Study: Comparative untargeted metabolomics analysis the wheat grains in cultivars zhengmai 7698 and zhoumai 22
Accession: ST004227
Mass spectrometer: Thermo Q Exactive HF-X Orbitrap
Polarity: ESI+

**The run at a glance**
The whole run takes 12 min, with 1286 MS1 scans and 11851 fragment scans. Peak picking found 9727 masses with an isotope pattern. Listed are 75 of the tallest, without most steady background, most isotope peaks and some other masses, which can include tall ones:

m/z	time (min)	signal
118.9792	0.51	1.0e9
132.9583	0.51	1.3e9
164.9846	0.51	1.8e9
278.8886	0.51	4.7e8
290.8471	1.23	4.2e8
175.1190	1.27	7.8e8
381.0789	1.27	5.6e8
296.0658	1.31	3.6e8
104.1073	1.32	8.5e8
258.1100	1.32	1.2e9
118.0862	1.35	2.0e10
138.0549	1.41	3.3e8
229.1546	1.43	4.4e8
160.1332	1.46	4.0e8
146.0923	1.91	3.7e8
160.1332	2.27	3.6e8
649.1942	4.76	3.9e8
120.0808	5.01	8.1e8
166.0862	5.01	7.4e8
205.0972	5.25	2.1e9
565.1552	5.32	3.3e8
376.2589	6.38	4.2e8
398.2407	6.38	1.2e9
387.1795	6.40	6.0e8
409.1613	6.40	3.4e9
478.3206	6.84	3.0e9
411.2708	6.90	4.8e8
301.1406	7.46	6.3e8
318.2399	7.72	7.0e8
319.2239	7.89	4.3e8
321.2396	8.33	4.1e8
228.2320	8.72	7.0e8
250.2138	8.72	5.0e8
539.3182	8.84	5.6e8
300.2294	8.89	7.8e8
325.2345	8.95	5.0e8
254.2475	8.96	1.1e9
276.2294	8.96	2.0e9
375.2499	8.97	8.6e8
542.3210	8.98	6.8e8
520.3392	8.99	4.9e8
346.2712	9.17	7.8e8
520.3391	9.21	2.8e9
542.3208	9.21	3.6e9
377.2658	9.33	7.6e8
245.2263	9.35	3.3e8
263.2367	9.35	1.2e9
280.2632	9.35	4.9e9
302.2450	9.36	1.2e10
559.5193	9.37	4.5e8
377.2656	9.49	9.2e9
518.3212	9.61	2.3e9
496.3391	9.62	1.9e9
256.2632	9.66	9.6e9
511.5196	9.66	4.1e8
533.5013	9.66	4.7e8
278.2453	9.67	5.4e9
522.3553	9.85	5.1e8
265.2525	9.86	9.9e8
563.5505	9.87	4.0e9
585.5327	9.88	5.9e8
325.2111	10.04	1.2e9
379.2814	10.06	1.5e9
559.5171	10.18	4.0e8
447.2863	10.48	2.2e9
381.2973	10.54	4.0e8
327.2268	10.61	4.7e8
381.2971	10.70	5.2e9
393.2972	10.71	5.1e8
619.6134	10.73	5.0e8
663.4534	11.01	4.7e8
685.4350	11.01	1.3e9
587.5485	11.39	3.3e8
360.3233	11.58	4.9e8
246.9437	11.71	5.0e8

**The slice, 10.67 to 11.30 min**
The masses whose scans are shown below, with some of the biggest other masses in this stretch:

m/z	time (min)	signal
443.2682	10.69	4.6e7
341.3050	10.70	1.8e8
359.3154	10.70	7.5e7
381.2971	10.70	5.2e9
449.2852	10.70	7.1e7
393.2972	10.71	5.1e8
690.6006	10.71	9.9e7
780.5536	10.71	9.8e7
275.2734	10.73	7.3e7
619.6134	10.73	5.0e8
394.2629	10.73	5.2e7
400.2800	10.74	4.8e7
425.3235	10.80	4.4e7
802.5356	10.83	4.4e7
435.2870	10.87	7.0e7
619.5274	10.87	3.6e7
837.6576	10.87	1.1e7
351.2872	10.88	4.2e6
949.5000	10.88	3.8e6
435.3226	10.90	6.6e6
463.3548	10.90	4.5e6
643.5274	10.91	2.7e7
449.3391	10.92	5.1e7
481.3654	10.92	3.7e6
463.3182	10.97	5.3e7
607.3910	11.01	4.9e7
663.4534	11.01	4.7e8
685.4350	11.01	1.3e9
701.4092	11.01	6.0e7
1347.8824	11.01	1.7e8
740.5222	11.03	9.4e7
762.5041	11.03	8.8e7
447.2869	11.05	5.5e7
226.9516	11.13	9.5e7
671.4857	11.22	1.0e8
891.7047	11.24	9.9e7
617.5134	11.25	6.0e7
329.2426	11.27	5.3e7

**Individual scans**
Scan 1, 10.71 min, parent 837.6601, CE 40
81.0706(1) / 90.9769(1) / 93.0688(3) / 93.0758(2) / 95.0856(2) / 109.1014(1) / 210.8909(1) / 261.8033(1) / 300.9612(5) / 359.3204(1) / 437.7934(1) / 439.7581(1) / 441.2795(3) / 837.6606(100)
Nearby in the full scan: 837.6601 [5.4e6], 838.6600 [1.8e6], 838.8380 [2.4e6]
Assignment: Small ions: 109.1014 C8H13+, 95.0856 C7H11+, 81.0706 C6H9+. No formula scored well. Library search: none.

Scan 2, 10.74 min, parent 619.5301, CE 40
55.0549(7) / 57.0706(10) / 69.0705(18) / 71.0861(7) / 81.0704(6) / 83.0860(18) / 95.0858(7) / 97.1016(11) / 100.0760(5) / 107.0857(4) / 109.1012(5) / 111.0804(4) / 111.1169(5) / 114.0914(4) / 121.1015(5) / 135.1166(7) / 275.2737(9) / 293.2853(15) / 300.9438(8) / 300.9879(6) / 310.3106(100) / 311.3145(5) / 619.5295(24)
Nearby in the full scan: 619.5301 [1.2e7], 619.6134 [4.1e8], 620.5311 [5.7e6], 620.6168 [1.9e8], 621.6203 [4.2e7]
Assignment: Small ions: 135.1166 C10H15+, 111.1169 C8H15+, 100.0760 C5H10NO+, 97.1016 C7H13+, 95.0858 C7H11+, 83.0860 C6H11+, 81.0704 C6H9+, 71.0861 C5H11+, 69.0705 C5H9+, 57.0706 C4H9+, 55.0549 C4H7+. No formula scored well. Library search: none. The spectrum may be mixed.

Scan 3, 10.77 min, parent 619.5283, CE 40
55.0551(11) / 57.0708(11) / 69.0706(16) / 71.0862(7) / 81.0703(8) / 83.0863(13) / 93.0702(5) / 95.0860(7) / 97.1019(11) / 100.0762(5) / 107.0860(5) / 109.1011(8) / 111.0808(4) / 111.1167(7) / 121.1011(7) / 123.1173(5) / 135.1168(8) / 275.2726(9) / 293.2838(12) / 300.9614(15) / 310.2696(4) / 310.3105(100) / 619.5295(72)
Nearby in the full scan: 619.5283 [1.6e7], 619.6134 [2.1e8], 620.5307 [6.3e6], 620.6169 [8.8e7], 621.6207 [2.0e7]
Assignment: Best ion formula, uncertain: C39H71O5+. This scan alone may not settle the call. The spectrum may be mixed.

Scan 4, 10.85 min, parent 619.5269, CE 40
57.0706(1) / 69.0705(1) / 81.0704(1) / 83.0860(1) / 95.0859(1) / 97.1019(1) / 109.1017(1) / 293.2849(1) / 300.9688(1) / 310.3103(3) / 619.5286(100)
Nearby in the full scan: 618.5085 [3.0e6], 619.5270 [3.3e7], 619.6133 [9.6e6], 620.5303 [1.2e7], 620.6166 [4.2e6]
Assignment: Best ion formula, uncertain: C39H71O5+. This scan alone may not settle the call.
Peak formulas, by exact mass: 619.5286 = C39H71O5+ (precursor); 293.2849 = C20H37O+; 109.1017 = C8H13+; 97.1019 = C7H13+; 95.0859 = C7H11+; 83.0860 = C6H11+; 81.0704 = C6H9+; 69.0705 = C5H9+; 57.0706 = C4H9+

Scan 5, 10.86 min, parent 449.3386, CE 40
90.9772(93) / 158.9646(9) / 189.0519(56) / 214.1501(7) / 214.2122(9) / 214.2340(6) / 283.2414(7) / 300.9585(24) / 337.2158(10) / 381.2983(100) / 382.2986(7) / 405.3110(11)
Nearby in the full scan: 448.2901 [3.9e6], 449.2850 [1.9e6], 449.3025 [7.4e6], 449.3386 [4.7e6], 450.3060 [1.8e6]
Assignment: The ion is C29H46NaO2+. Another ion of the same compound would help confirm this. The spectrum may be mixed.

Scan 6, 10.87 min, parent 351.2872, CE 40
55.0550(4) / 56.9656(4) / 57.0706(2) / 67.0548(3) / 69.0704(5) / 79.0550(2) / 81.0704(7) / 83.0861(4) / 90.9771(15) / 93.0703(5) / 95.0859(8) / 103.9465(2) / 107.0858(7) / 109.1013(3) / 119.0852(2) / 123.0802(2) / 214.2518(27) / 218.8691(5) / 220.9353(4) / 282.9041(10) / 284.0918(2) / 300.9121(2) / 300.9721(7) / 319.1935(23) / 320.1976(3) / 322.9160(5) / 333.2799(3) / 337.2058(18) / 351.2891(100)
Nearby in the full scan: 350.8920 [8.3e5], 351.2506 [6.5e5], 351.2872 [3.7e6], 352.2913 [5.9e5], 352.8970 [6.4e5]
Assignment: Small ions: 119.0852 C9H11+, 109.1013 C8H13+, 107.0858 C8H11+, 95.0859 C7H11+, 93.0703 C7H9+, 83.0861 C6H11+, 81.0704 C6H9+, 79.0550 C6H7+, 69.0704 C5H9+, 67.0548 C5H7+, 57.0706 C4H9+, 55.0550 C4H7+. No formula scored well. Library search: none.

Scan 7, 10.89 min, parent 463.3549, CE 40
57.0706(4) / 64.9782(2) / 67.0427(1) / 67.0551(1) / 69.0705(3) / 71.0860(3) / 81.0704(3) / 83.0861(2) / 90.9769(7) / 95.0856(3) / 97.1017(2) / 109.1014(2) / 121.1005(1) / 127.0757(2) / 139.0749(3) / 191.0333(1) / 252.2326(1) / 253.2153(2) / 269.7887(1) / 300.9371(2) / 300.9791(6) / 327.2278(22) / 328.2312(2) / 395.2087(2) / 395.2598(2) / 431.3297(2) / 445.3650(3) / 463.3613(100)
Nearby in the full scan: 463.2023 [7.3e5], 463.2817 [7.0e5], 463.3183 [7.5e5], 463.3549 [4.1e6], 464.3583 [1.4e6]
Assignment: Small ions: 127.0757 C7H11O2+, 109.1014 C8H13+, 97.1017 C7H13+, 95.0856 C7H11+, 83.0861 C6H11+, 81.0704 C6H9+, 71.0860 C5H11+, 69.0705 C5H9+, 57.0706 C4H9+. No formula scored well. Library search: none.

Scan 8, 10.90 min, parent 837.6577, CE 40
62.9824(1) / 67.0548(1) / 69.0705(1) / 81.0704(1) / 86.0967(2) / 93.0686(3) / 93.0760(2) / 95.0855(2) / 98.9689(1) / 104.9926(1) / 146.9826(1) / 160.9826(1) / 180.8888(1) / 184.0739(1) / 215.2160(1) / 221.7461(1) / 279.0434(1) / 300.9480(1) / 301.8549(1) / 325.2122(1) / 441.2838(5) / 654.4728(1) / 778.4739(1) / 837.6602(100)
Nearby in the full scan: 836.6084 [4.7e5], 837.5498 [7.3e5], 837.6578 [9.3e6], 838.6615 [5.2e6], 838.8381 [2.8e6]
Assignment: Small ions: 95.0855 C7H11+, 86.0967 C5H12N+, 81.0704 C6H9+, 69.0705 C5H9+, 67.0548 C5H7+. No formula scored well. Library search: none.

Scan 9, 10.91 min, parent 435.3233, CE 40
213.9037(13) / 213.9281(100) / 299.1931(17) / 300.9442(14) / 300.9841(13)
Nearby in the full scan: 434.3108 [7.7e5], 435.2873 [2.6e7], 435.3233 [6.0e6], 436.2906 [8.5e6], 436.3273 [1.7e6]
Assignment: Best ion formula, uncertain: C28H44NaO2+. The spectrum may be mixed.

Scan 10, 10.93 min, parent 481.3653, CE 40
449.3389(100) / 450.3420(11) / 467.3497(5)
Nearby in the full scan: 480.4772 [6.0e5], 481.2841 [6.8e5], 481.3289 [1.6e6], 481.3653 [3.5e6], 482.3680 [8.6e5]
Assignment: Formula candidates: C25H54O6P+, score 0.43. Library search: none.

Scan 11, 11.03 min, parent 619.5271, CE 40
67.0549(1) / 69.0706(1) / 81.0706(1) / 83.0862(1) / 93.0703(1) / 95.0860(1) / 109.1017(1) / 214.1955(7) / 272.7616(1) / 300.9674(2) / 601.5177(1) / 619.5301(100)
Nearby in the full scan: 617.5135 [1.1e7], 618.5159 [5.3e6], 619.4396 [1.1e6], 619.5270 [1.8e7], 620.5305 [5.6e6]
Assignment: Best ion formula, uncertain: C39H71O5+. This scan alone may not settle the call.

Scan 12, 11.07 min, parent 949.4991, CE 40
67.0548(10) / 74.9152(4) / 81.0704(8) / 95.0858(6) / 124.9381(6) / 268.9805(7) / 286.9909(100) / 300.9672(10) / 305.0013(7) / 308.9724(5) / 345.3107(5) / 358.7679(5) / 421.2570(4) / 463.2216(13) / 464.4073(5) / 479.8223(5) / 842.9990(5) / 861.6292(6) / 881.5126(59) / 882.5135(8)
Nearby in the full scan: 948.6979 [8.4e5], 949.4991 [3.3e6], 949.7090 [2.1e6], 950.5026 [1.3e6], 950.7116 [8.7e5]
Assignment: Small ions: 95.0858 C7H11+, 81.0704 C6H9+, 67.0548 C5H7+. No formula scored well. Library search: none.

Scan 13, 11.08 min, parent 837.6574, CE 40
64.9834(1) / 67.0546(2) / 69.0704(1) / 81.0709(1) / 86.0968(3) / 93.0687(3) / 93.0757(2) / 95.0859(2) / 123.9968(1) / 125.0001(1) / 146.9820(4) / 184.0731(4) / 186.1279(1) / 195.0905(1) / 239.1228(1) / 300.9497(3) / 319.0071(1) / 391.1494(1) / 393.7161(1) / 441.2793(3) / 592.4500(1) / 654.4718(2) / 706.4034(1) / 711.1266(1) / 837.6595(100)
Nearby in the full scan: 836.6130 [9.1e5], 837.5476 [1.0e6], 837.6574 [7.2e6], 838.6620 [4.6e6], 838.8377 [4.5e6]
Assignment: Small ions: 95.0859 C7H11+, 86.0968 C5H12N+, 69.0704 C5H9+, 67.0546 C5H7+. No formula scored well. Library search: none.

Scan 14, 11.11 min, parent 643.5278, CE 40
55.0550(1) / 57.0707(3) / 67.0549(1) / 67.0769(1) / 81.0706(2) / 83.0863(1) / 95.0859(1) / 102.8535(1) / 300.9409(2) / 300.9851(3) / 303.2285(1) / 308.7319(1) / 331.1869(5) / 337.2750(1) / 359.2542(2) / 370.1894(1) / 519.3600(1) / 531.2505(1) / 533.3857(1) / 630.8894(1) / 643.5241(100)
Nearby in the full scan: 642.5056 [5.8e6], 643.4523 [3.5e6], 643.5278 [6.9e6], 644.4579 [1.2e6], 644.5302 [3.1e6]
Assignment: Small ions: 95.0859 C7H11+, 83.0863 C6H11+, 81.0706 C6H9+, 67.0549 C5H7+, 57.0707 C4H9+, 55.0550 C4H7+. No formula scored well. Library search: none.

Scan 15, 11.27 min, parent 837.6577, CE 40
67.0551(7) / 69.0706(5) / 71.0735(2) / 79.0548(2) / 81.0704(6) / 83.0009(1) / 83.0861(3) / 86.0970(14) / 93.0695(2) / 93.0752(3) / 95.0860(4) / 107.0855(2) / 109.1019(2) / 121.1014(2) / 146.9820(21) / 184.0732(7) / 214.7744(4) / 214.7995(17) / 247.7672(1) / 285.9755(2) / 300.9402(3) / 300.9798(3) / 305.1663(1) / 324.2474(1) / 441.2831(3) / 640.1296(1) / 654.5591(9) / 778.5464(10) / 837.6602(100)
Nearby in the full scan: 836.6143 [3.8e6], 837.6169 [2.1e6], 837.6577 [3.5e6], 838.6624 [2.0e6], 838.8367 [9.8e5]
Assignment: Small ions: 121.1014 C9H13+, 109.1019 C8H13+, 107.0855 C8H11+, 95.0860 C7H11+, 93.0695 C7H9+, 86.0970 C5H12N+, 83.0861 C6H11+, 81.0704 C6H9+, 79.0548 C6H7+, 69.0706 C5H9+, 67.0551 C5H7+. No formula scored well. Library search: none.

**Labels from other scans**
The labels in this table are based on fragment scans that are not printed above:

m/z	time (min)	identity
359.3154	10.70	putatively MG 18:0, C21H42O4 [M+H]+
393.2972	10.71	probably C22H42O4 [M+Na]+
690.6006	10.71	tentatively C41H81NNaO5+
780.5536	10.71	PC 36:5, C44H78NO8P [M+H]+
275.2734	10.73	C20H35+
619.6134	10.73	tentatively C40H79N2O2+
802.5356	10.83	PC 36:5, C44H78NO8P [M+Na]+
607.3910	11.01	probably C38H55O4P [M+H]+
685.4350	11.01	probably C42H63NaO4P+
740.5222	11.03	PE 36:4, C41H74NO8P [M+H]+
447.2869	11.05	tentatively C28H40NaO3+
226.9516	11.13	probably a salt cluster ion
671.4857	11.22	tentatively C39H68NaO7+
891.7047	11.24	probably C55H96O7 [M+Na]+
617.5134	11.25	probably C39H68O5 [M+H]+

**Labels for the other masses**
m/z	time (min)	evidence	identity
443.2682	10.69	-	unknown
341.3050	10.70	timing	probably [M+H-H2O]+ of the molecule that gives 359.3154 (putatively MG 18:0)
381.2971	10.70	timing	probably [M+Na]+ of the molecule that gives 359.3154 (putatively MG 18:0)
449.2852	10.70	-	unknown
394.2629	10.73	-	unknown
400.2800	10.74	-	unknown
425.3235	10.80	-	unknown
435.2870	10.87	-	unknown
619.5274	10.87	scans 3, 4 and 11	tentatively C39H71O5+ (the spectrum may be mixed)
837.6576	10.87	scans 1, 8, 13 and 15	unknown
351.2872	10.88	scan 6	unknown
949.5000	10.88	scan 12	unknown
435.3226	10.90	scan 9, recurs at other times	tentatively C28H44NaO2+ (the spectrum may be mixed) (perhaps background, or a peak's tail)
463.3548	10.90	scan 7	unknown
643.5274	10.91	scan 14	unknown
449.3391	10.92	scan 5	probably C29H46NaO2+ (the spectrum may be mixed)
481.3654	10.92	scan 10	unknown
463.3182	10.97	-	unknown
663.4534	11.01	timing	probably [M+H]+ of the molecule that gives 685.4350 (C42H63O4P)
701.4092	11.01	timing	probably [M+K]+ of the molecule that gives 685.4350 (C42H63O4P)
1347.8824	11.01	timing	probably [2M+Na]+ of the molecule that gives 685.4350 (C42H63O4P)
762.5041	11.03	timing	probably [M+Na]+ of the molecule that gives 740.5222 (PE 36:4)
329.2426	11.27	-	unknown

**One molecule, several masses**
- At 10.70 min, 3 masses probably come from one molecule, putatively MG 18:0 (C21H42O4): 359.3154 [M+H]+, 381.2971 [M+Na]+ and 341.3050 [M+H-H2O]+.
- At 11.01 min, 4 masses probably come from one molecule, C42H63O4P: 685.4350 [M+Na]+, 663.4534 [M+H]+, 701.4092 [M+K]+ and 1347.8824 [2M+Na]+.
- At 11.03 min, 2 masses probably come from one molecule, PE 36:4 (C41H74NO8P): 740.5222 [M+H]+ and 762.5041 [M+Na]+.